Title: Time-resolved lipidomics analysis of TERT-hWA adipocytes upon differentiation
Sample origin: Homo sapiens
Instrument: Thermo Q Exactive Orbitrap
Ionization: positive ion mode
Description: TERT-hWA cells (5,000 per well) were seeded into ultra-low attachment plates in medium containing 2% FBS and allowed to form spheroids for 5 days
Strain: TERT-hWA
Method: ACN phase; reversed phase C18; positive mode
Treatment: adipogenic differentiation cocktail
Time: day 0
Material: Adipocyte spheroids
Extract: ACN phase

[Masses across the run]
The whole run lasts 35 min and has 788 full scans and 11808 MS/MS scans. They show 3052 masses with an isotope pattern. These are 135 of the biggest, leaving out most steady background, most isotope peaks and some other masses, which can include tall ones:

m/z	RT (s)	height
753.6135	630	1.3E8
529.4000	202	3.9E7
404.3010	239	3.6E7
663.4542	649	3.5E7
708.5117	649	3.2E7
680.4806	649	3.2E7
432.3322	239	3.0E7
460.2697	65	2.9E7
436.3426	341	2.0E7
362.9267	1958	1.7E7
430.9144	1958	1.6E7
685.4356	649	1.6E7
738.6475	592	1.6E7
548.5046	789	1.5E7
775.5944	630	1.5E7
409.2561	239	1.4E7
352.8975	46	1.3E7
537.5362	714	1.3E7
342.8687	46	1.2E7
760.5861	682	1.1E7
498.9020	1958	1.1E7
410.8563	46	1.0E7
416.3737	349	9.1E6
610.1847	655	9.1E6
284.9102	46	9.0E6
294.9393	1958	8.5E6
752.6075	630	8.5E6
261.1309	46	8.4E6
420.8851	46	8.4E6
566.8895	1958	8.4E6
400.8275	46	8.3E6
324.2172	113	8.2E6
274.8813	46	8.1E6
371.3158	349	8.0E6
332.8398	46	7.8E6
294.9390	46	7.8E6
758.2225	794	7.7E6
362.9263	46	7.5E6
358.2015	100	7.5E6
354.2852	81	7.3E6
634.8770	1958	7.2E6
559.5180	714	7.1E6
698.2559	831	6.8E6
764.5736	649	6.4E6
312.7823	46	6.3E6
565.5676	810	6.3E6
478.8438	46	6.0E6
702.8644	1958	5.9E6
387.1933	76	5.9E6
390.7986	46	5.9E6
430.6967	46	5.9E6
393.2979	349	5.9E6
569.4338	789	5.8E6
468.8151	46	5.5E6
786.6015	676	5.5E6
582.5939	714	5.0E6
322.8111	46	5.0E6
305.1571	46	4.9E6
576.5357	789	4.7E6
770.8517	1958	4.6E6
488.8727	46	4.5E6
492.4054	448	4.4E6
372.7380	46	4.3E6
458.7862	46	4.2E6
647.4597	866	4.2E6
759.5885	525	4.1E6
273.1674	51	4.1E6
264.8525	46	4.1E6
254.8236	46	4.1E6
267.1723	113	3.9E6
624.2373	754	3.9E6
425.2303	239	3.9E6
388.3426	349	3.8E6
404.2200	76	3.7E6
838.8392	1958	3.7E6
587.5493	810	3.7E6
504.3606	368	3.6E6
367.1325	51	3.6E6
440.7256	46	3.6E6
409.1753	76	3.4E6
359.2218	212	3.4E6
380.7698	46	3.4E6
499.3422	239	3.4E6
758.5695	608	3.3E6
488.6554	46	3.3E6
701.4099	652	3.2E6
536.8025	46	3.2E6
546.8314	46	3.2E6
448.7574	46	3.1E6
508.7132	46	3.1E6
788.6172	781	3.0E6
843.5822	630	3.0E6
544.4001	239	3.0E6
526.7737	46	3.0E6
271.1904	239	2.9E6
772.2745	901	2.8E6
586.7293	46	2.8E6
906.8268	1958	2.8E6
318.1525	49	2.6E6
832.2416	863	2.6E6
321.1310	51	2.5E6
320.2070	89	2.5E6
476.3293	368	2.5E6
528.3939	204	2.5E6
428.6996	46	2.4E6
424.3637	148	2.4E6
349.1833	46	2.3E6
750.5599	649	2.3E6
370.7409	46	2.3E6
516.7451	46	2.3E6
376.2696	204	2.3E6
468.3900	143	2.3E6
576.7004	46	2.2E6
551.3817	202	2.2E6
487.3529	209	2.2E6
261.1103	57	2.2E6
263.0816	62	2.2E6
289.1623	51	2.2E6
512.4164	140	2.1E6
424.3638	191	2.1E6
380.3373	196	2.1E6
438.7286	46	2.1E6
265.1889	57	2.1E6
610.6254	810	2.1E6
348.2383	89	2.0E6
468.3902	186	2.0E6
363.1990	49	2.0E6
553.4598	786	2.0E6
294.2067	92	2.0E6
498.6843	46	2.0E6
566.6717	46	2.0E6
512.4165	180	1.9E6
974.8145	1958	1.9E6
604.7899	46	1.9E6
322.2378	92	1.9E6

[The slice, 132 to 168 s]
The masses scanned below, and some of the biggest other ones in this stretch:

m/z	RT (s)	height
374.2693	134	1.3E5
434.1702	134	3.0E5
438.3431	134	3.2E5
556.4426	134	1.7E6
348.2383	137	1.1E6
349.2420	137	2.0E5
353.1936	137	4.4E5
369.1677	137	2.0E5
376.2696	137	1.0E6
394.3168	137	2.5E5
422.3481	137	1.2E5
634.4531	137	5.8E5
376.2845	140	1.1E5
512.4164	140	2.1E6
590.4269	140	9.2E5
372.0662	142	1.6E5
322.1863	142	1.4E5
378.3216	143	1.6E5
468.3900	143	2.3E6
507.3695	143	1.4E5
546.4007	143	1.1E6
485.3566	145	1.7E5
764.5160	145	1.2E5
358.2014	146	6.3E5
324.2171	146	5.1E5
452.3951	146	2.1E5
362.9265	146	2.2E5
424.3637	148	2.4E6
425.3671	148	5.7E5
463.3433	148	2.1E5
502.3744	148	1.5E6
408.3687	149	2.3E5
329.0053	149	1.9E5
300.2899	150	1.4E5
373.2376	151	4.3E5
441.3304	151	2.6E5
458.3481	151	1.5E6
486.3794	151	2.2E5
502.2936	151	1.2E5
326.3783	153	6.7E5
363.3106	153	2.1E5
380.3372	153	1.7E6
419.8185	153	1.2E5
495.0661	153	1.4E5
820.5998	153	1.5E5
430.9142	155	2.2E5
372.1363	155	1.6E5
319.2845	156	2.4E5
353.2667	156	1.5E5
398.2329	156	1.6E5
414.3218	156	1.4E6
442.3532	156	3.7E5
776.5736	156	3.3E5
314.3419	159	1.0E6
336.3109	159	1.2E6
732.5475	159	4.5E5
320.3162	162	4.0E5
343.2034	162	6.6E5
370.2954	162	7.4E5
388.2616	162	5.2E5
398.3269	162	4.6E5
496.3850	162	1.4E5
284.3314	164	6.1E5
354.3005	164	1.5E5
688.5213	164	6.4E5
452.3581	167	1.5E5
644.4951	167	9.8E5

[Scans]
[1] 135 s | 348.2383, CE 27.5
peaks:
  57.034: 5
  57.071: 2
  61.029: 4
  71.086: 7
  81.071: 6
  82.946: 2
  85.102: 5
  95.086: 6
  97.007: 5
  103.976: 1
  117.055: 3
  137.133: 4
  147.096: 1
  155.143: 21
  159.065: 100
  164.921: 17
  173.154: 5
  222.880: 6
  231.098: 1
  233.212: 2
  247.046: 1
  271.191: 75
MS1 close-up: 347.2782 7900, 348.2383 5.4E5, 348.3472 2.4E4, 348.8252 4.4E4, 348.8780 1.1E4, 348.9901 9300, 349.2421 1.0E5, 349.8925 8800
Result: Tentative composition C17H34NO6+.
Fragment ions: 271.191 C15H27O4+ loss of C2H7NO2; 173.154 C10H21O2+; 159.065 C7H11O4+; 155.143 C10H19O+; 95.086 C7H11+; 85.102 C6H13+; 81.071 C6H9+; 71.086 C5H11+; 61.029 C2H5O2+; 57.034 C3H5O+

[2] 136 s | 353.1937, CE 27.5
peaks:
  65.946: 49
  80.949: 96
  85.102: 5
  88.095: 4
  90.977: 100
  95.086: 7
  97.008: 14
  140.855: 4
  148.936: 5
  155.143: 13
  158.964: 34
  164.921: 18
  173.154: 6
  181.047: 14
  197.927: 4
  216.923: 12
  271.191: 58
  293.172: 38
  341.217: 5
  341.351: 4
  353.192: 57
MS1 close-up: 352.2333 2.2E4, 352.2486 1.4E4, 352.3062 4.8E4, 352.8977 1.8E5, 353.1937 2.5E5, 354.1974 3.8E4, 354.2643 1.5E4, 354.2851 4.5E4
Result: Comes out with scan 1, and together they fit one molecule, C17H30O6, as [M+NH4]+ there and [M+Na]+ here. From this scan alone: Neutral losses: C2H4O2 to 293.172. Small ions: 173.154 C10H21O2+, 155.143 C10H19O+, 95.086 C7H11+. No confident formula. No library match.

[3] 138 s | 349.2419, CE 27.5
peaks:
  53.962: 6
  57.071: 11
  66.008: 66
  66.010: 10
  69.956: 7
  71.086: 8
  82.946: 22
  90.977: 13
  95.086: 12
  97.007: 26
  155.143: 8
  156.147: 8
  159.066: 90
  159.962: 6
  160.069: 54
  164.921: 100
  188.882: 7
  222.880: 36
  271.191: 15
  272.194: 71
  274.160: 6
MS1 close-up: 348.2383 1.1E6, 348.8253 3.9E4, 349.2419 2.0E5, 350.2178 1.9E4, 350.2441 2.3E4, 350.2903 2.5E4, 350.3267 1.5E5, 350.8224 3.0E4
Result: The ion is C17H34NO6+. The selected precursor is its M+1 isotope peak.

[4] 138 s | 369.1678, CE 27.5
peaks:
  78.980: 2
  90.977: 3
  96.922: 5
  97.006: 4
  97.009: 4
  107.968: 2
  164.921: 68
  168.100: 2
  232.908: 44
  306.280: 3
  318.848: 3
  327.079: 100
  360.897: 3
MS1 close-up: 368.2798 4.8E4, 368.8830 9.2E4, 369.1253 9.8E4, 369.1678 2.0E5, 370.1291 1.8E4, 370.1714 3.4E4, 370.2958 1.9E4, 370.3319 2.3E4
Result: Appears at about the same time as scan 1, and the two masses fit one molecule, C17H30O6, as [M+NH4]+ there and [M+K]+ here. That would make the ion C17H30KO6+.

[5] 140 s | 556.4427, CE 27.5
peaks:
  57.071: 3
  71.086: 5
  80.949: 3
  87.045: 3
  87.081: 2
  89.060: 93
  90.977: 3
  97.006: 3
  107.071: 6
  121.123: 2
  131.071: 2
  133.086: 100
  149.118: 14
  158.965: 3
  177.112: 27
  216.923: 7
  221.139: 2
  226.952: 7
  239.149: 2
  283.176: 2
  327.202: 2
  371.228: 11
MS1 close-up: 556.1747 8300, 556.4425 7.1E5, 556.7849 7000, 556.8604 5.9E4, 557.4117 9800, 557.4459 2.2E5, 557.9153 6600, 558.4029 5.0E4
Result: [M+NH4]+ of C28H58O9; a weak lead is Octaethylene glycol monododecyl ether, CCCCCCCCCCCCOCCOCCOCCOCCOCCOCCOCCOCCO or something close to it. (p = 0.69).
Fragment ions: 371.228 C16H35O9+; 177.112 C8H17O4+; 149.118 C7H17O3+; 133.086 C6H13O3+; 107.071 C4H11O3+; 89.060 C4H9O2+; 71.086 C5H11+

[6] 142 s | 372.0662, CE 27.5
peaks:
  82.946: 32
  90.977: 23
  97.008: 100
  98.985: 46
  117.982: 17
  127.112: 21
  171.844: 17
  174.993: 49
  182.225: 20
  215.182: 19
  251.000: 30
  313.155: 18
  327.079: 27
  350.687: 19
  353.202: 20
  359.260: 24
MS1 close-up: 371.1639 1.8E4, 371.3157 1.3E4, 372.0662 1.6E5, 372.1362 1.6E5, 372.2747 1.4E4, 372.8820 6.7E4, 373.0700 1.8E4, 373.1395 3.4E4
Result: Likely inorganic or metal-containing ion. This scan alone may not settle the call. (p = 0.78) The spectrum may be mixed.

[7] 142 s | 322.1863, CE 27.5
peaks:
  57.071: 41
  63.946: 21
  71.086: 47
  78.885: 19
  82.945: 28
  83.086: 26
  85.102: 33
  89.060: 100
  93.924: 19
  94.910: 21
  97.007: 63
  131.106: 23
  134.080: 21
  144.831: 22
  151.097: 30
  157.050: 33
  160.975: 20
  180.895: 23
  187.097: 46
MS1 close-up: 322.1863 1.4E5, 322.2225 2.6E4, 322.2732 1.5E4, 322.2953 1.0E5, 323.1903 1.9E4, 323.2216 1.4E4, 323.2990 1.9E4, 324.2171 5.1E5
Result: Tentative composition C14H28NO7+. The call may need more than this one scan. (p = 0.82) The spectrum may be mixed.
Fragment ions: 187.097 C9H15O4+; 157.050 C7H9O4+; 151.097 C6H15O4+; 131.106 C7H15O2+; 89.060 C4H9O2+; 85.102 C6H13+; 83.086 C6H11+; 71.086 C5H11+; 57.071 C4H9+

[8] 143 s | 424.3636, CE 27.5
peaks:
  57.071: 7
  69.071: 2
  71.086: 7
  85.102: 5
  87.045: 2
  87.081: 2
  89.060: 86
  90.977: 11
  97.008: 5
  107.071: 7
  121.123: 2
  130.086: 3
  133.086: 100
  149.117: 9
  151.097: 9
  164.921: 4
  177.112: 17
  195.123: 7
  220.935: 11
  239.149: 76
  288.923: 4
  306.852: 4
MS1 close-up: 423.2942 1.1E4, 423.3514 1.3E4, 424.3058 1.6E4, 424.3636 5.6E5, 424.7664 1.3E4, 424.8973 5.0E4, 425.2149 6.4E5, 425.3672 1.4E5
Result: Likely Laureth-5, CCCCCCCCCCCCOCCOCCOCCOCCOCCO or a close isomer (C22H46O6, [M+NH4]+). (p = 0.77). Class: Organooxygen compounds.
Chance of each structure for C22H46O6 [M+NH4]+: Laureth-5, CCCCCCCCCCCCOCCOCCOCCOCCOCCO: 0.48; CCCCCCCCCCC(C)OCCOCCOCCOCCOCCO: 0.17; CCCCCCCCCC(CC)OCCOCCOCCOCCOCCO: 0.09; CCCCCCCC(CCCC)OCCOCCOCCOCCOCCO: 0.04; not listed: 0.22
Fragment ions: 239.149 C10H23O6+; 195.123 C8H19O5+; 151.097 C6H15O4+; 149.117 C7H17O3+; 107.071 C4H11O3+; 85.102 C6H13+; 71.086 C5H11+; 57.071 C4H9+

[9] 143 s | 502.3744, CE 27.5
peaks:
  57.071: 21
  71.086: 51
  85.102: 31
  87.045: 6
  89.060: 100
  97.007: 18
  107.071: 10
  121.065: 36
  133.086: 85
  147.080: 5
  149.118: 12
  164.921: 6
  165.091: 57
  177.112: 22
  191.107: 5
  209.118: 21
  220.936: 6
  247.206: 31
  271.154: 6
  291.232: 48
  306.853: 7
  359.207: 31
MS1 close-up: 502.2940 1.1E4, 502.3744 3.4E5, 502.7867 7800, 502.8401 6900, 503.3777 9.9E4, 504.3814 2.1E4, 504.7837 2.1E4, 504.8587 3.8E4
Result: [M+NH4]+ of C27H48O7; a weak lead is CCCCCCCCCc1ccc(OCCOCCOCCOCCOCCOCCO)cc1 or something close to it. (p = 0.52). Class: Phenol ethers.
Chance of each structure for C27H48O7 [M+NH4]+: CCCCCCCCCc1ccc(OCCOCCOCCOCCOCCOCCO)cc1: 0.41; CCCCCCC(C)(C)c1ccc(OCCOCCOCCOCCOCCOCCO)cc1: 0.15; CCCCCCCCCc1ccccc1OCCOCCOCCOCCOCCOCCO: 0.05; not listed: 0.39
Fragment ions: 359.207 C18H31O7+; 271.154 C14H23O5+; 247.206 C17H27O+; 209.118 C12H17O3+; 191.107 C12H15O2+; 165.091 C10H13O2+; 149.118 C7H17O3+; 147.080 C10H11O+; 121.065 C8H9O+; 107.071 C4H11O3+; 87.045 C4H7O2+; 85.102 C6H13+; 71.086 C5H11+; 57.071 C4H9+

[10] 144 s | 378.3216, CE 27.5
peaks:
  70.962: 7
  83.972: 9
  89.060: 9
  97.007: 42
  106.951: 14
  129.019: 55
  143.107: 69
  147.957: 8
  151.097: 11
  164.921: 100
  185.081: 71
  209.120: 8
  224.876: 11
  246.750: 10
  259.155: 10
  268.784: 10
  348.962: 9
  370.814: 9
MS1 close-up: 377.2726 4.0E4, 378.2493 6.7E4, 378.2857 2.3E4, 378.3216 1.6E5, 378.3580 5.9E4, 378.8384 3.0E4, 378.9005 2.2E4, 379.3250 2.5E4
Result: Tentative composition C20H44NO5+. The call may need more than this one scan. The spectrum may be mixed.

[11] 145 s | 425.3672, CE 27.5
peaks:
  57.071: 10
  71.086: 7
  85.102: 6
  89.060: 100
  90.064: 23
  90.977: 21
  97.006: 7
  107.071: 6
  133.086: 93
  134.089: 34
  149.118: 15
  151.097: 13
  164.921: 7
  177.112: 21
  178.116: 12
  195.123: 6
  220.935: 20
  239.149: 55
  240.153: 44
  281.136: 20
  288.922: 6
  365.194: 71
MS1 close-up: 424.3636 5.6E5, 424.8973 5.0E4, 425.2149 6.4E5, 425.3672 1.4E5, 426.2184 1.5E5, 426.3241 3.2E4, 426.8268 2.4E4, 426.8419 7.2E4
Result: Likely Laureth-5, CCCCCCCCCCCCOCCOCCOCCOCCOCCO or a close isomer (C22H46O6, [M+NH4]+). (p = 0.73) Class: Organooxygen compounds. The selected precursor is its M+1 isotope peak. The spectrum may be mixed.

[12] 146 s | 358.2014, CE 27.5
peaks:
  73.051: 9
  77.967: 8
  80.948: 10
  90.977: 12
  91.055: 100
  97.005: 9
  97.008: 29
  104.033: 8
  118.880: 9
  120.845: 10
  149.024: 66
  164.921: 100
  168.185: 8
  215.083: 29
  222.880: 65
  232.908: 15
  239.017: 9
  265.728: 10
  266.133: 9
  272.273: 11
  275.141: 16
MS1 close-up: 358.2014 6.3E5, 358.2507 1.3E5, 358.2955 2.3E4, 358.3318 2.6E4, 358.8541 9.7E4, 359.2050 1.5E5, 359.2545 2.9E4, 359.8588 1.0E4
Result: The ion is C21H28NO4+. This scan alone may not settle the call. Some main peaks are unassigned, so the spectrum may be mixed.

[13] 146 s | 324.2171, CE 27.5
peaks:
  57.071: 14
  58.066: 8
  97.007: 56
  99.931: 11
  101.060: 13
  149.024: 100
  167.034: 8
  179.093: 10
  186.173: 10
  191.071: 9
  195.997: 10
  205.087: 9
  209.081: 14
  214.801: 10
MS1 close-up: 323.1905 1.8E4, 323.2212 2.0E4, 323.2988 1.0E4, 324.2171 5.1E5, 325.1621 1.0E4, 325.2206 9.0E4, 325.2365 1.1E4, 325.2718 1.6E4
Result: Likely formula C18H26O4 ([M+NH4]+, ion C18H30NO4+). (p = 0.88). Class: Benzene and substituted derivatives. This scan alone may not settle the call.
Fragment ions: 209.081 C11H13O4+; 167.034 C8H7O4+; 149.024 C8H5O3+; 101.060 C5H9O2+; 57.071 C4H9+

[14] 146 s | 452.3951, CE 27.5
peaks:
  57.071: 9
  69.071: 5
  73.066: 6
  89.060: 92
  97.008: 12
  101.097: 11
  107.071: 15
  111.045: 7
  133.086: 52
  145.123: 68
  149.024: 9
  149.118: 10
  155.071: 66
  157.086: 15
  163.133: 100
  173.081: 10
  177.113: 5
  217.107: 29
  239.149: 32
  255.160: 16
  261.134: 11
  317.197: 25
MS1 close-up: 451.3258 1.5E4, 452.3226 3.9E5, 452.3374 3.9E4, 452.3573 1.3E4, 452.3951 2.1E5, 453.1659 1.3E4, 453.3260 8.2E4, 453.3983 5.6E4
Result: Likely formula C24H50O6 ([M+NH4]+, ion C24H54NO6+). (p = 0.78) The spectrum may be mixed.
Chance of each structure for C24H50O6 [M+NH4]+: CCCCCCCCCCCCCCOCCOCCOCCOCCOCCO: 0.19; CCCCCCCCCCOCCOCCOCCOCCOCCOCCCC: 0.09; not listed: 0.72
Fragment ions: 239.149 C10H23O6+; 173.081 C8H13O4+; 163.133 C8H19O3+; 157.086 C8H13O3+; 155.071 C8H11O3+; 149.118 C7H17O3+; 145.123 C8H17O2+; 111.045 C6H7O2+; 107.071 C4H11O3+; 101.097 C6H13O+; 73.066 C4H9O+; 69.071 C5H9+; 57.071 C4H9+

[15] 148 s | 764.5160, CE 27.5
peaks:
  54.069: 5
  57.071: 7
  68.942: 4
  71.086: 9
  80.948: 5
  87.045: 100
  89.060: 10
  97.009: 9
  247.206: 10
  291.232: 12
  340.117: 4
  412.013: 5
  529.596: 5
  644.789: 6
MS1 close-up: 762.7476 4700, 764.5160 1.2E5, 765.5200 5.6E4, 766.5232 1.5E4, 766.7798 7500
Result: [M+NH4]+ of C39H70O13; best candidate, uncertain: CCCCCCCCCc1ccc(OCCOCCOCCOCCOCCOCCOCCOCCOCCOCCOCCOC(C)=O)cc1. (p = 0.62).
Chance of each structure for C39H70O13 [M+NH4]+: CCCCCCCCCc1ccc(OCCOCCOCCOCCOCCOCCOCCOCCOCCOCCOCCOC(C)=O)cc1: 0.62; not listed: 0.38
Fragment ions: 291.232 C19H31O2+; 247.206 C17H27O+; 89.060 C4H9O2+; 87.045 C4H7O2+; 71.086 C5H11+; 57.071 C4H9+

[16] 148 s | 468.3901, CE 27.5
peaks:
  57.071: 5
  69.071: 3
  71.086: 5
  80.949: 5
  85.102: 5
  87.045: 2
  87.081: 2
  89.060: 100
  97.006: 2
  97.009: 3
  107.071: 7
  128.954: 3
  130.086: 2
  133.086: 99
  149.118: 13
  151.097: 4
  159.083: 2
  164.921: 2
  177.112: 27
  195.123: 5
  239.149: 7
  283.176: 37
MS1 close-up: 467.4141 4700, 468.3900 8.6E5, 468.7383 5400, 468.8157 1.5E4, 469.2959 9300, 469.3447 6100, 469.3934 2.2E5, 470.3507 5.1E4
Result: Likely formula C24H50O7 ([M+NH4]+, ion C24H54NO7+). (p = 0.82). Class: Organooxygen compounds.
Chance of each structure for C24H50O7 [M+NH4]+: Hexaethylene glycol monododecyl ether, CCCCCCCCCCCCOCCOCCOCCOCCOCCOCCO: 0.38; CCCCCCCCCCC(C)OCCOCCOCCOCCOCCOCCO (in silico): 0.05; not listed: 0.57
Fragment ions: 283.176 C12H27O7+; 239.149 C10H23O6+; 195.123 C8H19O5+; 151.097 C6H15O4+; 149.118 C7H17O3+; 107.071 C4H11O3+; 85.102 C6H13+; 71.086 C5H11+; 57.071 C4H9+

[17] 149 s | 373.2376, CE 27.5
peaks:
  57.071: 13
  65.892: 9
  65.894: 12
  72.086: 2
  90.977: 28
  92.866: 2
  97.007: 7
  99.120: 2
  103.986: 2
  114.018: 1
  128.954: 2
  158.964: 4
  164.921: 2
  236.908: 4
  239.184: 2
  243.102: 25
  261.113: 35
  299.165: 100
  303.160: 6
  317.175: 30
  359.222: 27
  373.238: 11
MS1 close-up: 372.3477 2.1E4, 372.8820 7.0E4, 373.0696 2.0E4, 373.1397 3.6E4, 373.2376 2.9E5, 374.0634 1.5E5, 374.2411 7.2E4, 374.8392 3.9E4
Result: Tentative composition C23H33O4+. (p = 0.69).
Fragment ions: 373.238 C23H33O4+ (precursor); 359.222 C22H31O4+ loss of CH2; 317.175 C19H25O4+ loss of C4H8; 303.160 C18H23O4+ loss of C5H10; 299.165 C19H23O3+ loss of C4H10O; 261.113 C15H17O4+; 243.102 C15H15O3+; 57.071 C4H9+

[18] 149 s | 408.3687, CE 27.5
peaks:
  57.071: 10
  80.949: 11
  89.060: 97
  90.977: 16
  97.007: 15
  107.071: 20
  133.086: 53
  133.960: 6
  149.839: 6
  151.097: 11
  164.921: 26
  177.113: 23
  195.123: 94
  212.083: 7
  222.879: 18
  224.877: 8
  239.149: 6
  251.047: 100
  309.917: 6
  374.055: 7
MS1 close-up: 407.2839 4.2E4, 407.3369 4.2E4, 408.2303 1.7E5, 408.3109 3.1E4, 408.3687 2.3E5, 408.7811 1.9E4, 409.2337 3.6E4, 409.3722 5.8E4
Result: Tentative composition C22H50NO5+. (p = 0.64) The spectrum may be mixed.
Chance of each structure for C22H46O5 [M+NH4]+: 2-[2-[2-(2-tetradecoxyethoxy)ethoxy]ethoxy]ethanol, CCCCCCCCCCCCCCOCCOCCOCCOCCO: 0.39; CCCCCCCCCCCCC(C)OCCOCCOCCOCCO (in silico): 0.03; not listed: 0.58
Fragment ions: 195.123 C8H19O5+; 151.097 C6H15O4+; 107.071 C4H11O3+; 57.071 C4H9+

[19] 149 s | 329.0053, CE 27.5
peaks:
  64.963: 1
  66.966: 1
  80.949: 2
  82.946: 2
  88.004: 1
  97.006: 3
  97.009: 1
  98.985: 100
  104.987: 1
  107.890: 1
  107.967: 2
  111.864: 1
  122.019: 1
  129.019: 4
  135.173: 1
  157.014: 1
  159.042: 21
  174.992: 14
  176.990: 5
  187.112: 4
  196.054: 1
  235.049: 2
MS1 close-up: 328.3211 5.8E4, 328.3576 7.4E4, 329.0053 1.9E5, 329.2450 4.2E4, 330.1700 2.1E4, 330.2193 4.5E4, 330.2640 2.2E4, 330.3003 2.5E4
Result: Tentative composition C9H19Cl3O4P+. The selected precursor is its M+2 isotope peak.

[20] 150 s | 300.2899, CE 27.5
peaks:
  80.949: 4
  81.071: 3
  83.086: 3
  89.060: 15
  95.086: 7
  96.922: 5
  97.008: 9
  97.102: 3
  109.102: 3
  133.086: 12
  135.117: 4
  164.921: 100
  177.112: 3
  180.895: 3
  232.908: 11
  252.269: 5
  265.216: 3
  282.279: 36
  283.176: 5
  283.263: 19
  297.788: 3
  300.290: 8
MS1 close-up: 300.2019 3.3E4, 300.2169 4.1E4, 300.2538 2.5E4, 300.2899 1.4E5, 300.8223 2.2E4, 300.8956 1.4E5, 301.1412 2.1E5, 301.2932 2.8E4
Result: Tentative composition C18H38NO2+. Some main peaks are unassigned, so the spectrum may be mixed.

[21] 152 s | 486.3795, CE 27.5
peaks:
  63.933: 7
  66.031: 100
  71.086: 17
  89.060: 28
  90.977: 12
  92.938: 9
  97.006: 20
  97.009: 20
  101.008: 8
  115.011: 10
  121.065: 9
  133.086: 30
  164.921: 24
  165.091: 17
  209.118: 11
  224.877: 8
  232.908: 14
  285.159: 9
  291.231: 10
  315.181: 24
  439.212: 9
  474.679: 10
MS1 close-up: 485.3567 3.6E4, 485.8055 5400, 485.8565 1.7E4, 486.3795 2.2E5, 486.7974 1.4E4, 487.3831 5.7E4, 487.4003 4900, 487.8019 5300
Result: Tentative composition C27H52NO6+. This scan alone may not settle the call.

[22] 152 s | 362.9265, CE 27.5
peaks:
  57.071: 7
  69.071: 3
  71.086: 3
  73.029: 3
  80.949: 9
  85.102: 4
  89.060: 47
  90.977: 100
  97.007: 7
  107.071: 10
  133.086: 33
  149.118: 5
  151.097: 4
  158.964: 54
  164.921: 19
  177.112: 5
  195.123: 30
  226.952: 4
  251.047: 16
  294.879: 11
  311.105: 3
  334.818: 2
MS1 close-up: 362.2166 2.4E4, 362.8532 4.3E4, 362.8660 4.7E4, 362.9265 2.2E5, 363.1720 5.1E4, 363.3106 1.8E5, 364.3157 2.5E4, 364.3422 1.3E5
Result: Likely salt cluster ion. (p = 0.94) The spectrum may be mixed.

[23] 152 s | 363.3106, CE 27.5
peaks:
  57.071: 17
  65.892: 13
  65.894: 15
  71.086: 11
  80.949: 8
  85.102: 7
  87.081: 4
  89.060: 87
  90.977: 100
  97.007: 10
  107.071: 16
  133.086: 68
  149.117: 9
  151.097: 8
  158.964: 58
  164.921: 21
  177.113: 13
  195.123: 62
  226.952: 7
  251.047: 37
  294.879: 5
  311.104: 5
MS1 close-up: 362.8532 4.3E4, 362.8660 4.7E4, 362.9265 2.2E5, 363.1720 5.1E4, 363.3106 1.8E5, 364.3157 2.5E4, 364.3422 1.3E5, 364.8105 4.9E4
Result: Likely formula C20H42O5 ([M+H]+, ion C20H43O5+). (p = 0.95) Class: Organooxygen compounds. The spectrum may be mixed.
Fragment ions: 195.123 C8H19O5+; 151.097 C6H15O4+; 149.117 C7H17O3+; 107.071 C4H11O3+; 87.081 C5H11O+; 85.102 C6H13+; 71.086 C5H11+; 57.071 C4H9+

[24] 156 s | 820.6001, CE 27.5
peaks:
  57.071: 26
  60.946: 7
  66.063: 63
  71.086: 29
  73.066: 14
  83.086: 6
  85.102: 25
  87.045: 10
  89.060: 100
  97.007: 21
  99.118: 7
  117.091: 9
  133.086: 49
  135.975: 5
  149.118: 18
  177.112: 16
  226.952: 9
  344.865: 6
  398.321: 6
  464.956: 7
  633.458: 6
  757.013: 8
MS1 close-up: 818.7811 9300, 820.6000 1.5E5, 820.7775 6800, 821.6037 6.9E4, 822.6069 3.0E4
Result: Likely formula C40H82O15 ([M+NH4]+, ion C40H86NO15+). (p = 0.83).
Fragment ions: 177.112 C8H17O4+; 149.118 C7H17O3+; 133.086 C6H13O3+; 117.091 C6H13O2+; 99.118 C7H15+; 89.060 C4H9O2+; 87.045 C4H7O2+; 85.102 C6H13+; 83.086 C6H11+; 73.066 C4H9O+; 71.086 C5H11+; 57.071 C4H9+

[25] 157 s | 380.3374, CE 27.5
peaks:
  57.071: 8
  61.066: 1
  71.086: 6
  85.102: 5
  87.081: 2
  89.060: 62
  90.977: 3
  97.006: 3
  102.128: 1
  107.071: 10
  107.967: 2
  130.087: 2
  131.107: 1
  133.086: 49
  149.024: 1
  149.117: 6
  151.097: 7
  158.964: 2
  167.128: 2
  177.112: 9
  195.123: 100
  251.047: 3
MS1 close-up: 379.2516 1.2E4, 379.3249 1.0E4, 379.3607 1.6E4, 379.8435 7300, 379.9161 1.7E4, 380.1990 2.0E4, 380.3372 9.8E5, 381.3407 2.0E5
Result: Elutes with scan 23, and together they fit one molecule, C20H42O5, as [M+H]+ there and [M+NH4]+ here. [M+NH4]+ of C20H42O5; a weak lead is 3,6,9,12-Tetraoxatetracosan-1-ol, CCCCCCCCCCCCOCCOCCOCCOCCO or something close to it. (p = 0.68). Class: Organooxygen compounds.
Fragment ions: 195.123 C8H19O5+; 151.097 C6H15O4+; 149.117 C7H17O3+; 107.071 C4H11O3+; 85.102 C6H13+; 71.086 C5H11+; 57.071 C4H9+

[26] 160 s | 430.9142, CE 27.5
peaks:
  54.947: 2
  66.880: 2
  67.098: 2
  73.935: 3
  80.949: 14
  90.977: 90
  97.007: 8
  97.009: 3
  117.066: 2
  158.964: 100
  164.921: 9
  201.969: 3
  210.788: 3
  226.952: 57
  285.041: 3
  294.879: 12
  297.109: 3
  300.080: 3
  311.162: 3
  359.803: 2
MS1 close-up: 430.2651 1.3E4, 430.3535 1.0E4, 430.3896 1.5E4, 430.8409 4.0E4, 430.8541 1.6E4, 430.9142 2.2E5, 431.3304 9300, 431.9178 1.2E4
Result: Likely salt cluster ion. (p = 0.84)

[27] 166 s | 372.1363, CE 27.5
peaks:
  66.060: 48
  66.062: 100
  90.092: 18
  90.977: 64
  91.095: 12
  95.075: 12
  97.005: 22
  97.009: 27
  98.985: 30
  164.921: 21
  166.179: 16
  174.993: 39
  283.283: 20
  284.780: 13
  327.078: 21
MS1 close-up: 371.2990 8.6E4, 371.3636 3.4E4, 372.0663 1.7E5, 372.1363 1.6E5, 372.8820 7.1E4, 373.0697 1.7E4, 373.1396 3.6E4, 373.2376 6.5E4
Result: Small ions: 90.092 C4H12NO+. No confident formula. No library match. The spectrum may be mixed.

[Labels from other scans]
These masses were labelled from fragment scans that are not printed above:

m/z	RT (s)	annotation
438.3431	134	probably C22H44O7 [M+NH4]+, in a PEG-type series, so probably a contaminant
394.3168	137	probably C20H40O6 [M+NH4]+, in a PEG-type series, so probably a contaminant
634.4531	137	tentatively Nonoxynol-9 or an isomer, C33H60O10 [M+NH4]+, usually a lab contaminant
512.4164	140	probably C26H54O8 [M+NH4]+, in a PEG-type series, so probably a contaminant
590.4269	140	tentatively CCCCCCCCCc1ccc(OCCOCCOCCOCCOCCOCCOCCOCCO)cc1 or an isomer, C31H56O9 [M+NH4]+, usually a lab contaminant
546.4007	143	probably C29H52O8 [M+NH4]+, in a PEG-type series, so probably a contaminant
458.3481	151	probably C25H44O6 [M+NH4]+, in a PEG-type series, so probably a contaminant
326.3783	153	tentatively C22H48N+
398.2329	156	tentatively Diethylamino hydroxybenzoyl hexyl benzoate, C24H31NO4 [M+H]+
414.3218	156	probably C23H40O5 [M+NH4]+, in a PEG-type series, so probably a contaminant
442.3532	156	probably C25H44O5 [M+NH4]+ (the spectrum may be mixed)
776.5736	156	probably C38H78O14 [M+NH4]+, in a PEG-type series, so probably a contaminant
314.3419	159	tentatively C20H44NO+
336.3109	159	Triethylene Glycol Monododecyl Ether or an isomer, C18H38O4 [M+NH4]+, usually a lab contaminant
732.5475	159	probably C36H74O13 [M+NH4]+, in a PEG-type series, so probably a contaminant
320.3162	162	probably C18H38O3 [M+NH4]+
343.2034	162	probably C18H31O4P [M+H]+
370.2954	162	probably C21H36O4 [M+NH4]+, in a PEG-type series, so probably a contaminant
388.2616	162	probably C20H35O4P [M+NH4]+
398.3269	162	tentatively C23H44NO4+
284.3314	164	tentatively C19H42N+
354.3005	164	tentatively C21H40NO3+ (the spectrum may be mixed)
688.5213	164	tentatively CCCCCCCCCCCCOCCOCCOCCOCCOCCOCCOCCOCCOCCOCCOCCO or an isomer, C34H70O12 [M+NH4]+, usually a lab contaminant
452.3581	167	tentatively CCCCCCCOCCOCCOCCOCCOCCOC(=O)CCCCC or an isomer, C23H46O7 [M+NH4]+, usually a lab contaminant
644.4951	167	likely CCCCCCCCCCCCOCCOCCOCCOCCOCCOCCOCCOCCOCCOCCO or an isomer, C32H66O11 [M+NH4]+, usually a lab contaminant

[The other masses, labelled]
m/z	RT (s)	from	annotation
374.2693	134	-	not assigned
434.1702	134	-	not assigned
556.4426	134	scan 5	tentatively Octaethylene glycol monododecyl ether or an isomer, C28H58O9 [M+NH4]+, usually a lab contaminant
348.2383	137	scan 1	tentatively C17H34NO6+, which with 353.1936 and 369.1677 fits [M+NH4]+ of C17H30O6
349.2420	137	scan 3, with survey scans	probably an isotope peak of 348.2383
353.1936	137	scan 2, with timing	probably [M+Na]+ of the molecule that gives 348.2383 (tentatively C17H30O6)
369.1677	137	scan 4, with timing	probably [M+K]+ of the molecule that gives 348.2383 (tentatively C17H30O6)
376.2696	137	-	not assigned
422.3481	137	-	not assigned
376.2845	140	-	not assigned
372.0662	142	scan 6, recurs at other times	probably an inorganic or metal-containing ion (perhaps background, or a peak's tail)
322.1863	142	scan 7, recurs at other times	tentatively C14H28NO7+ (the spectrum may be mixed) (perhaps background, or a peak's tail)
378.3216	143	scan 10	tentatively C20H44NO5+ (the spectrum may be mixed)
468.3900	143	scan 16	probably C24H50O7 [M+NH4]+, in a PEG-type series, so probably a contaminant
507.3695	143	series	likely a PEG-type polymer or detergent, in a series 44.026 Da apart in neutral mass
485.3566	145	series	likely a PEG-type polymer or detergent, in a series 44.026 Da apart in neutral mass
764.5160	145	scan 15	tentatively CCCCCCCCCc1ccc(OCCOCCOCCOCCOCCOCCOCCOCCOCCOCCOCCOC(C)=O)cc1, C39H70O13 [M+NH4]+, usually a lab contaminant
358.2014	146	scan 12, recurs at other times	probably C21H28NO4+ (the spectrum may be mixed) (perhaps background, or a peak's tail)
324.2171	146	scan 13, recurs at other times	probably C18H26O4 [M+NH4]+ (perhaps background, or a peak's tail)
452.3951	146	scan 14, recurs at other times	probably C24H50O6 [M+NH4]+ (the spectrum may be mixed) (perhaps background, or a peak's tail)
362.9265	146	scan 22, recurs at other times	probably a salt cluster ion (perhaps background, or a peak's tail)
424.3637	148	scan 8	likely Laureth-5 or an isomer, C22H46O6 [M+NH4]+, usually a lab contaminant
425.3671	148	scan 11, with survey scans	probably an isotope peak of 424.3637
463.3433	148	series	likely a PEG-type polymer or detergent, in a series 44.026 Da apart in neutral mass
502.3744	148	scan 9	tentatively CCCCCCCCCc1ccc(OCCOCCOCCOCCOCCOCCO)cc1 or an isomer, C27H48O7 [M+NH4]+, usually a lab contaminant
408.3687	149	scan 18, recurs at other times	tentatively C22H50NO5+ (the spectrum may be mixed) (perhaps background, or a peak's tail)
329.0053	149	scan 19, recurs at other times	perhaps an isotope peak of C9H19Cl3O4P+ (perhaps background, or a peak's tail)
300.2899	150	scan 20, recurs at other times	tentatively C18H38NO2+ (the spectrum may be mixed) (perhaps background, or a peak's tail)
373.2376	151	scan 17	tentatively C23H33O4+
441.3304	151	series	likely a PEG-type polymer or detergent, in a series 44.026 Da apart in neutral mass
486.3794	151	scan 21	tentatively C27H52NO6+
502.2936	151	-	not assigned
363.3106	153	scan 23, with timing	probably [M+H]+ of the molecule that gives 380.3372 (tentatively 3,6,9,12-Tetraoxatetracosan-1-ol or an isomer), usually a lab contaminant
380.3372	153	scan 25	tentatively 3,6,9,12-Tetraoxatetracosan-1-ol or an isomer, C20H42O5 [M+NH4]+, usually a lab contaminant
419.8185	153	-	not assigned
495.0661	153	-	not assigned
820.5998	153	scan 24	probably C40H82O15 [M+NH4]+, in a PEG-type series, so probably a contaminant
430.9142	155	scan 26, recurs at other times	probably a salt cluster ion (perhaps background, or a peak's tail)
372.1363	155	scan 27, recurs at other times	not assigned (perhaps background, or a peak's tail)
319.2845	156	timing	probably [M+H]+ of the molecule that gives 336.3109 (Triethylene Glycol Monododecyl Ether or an isomer), usually a lab contaminant
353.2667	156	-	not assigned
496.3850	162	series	likely a PEG-type polymer or detergent, in a series 44.026 Da apart in neutral mass

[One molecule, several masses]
- At 137 s, 3 masses probably come from one molecule, C17H30O6: 348.2383 [M+NH4]+, 353.1936 [M+Na]+ and 369.1677 [M+K]+.
- At 153 s, 2 masses probably come from one molecule, tentatively 3,6,9,12-Tetraoxatetracosan-1-ol or an isomer (C20H42O5), usually a lab contaminant: 380.3372 [M+NH4]+ and 363.3106 [M+H]+.
- At 159 s, 2 masses probably come from one molecule, Triethylene Glycol Monododecyl Ether or an isomer (C18H38O4), usually a lab contaminant: 336.3109 [M+NH4]+ and 319.2845 [M+H]+.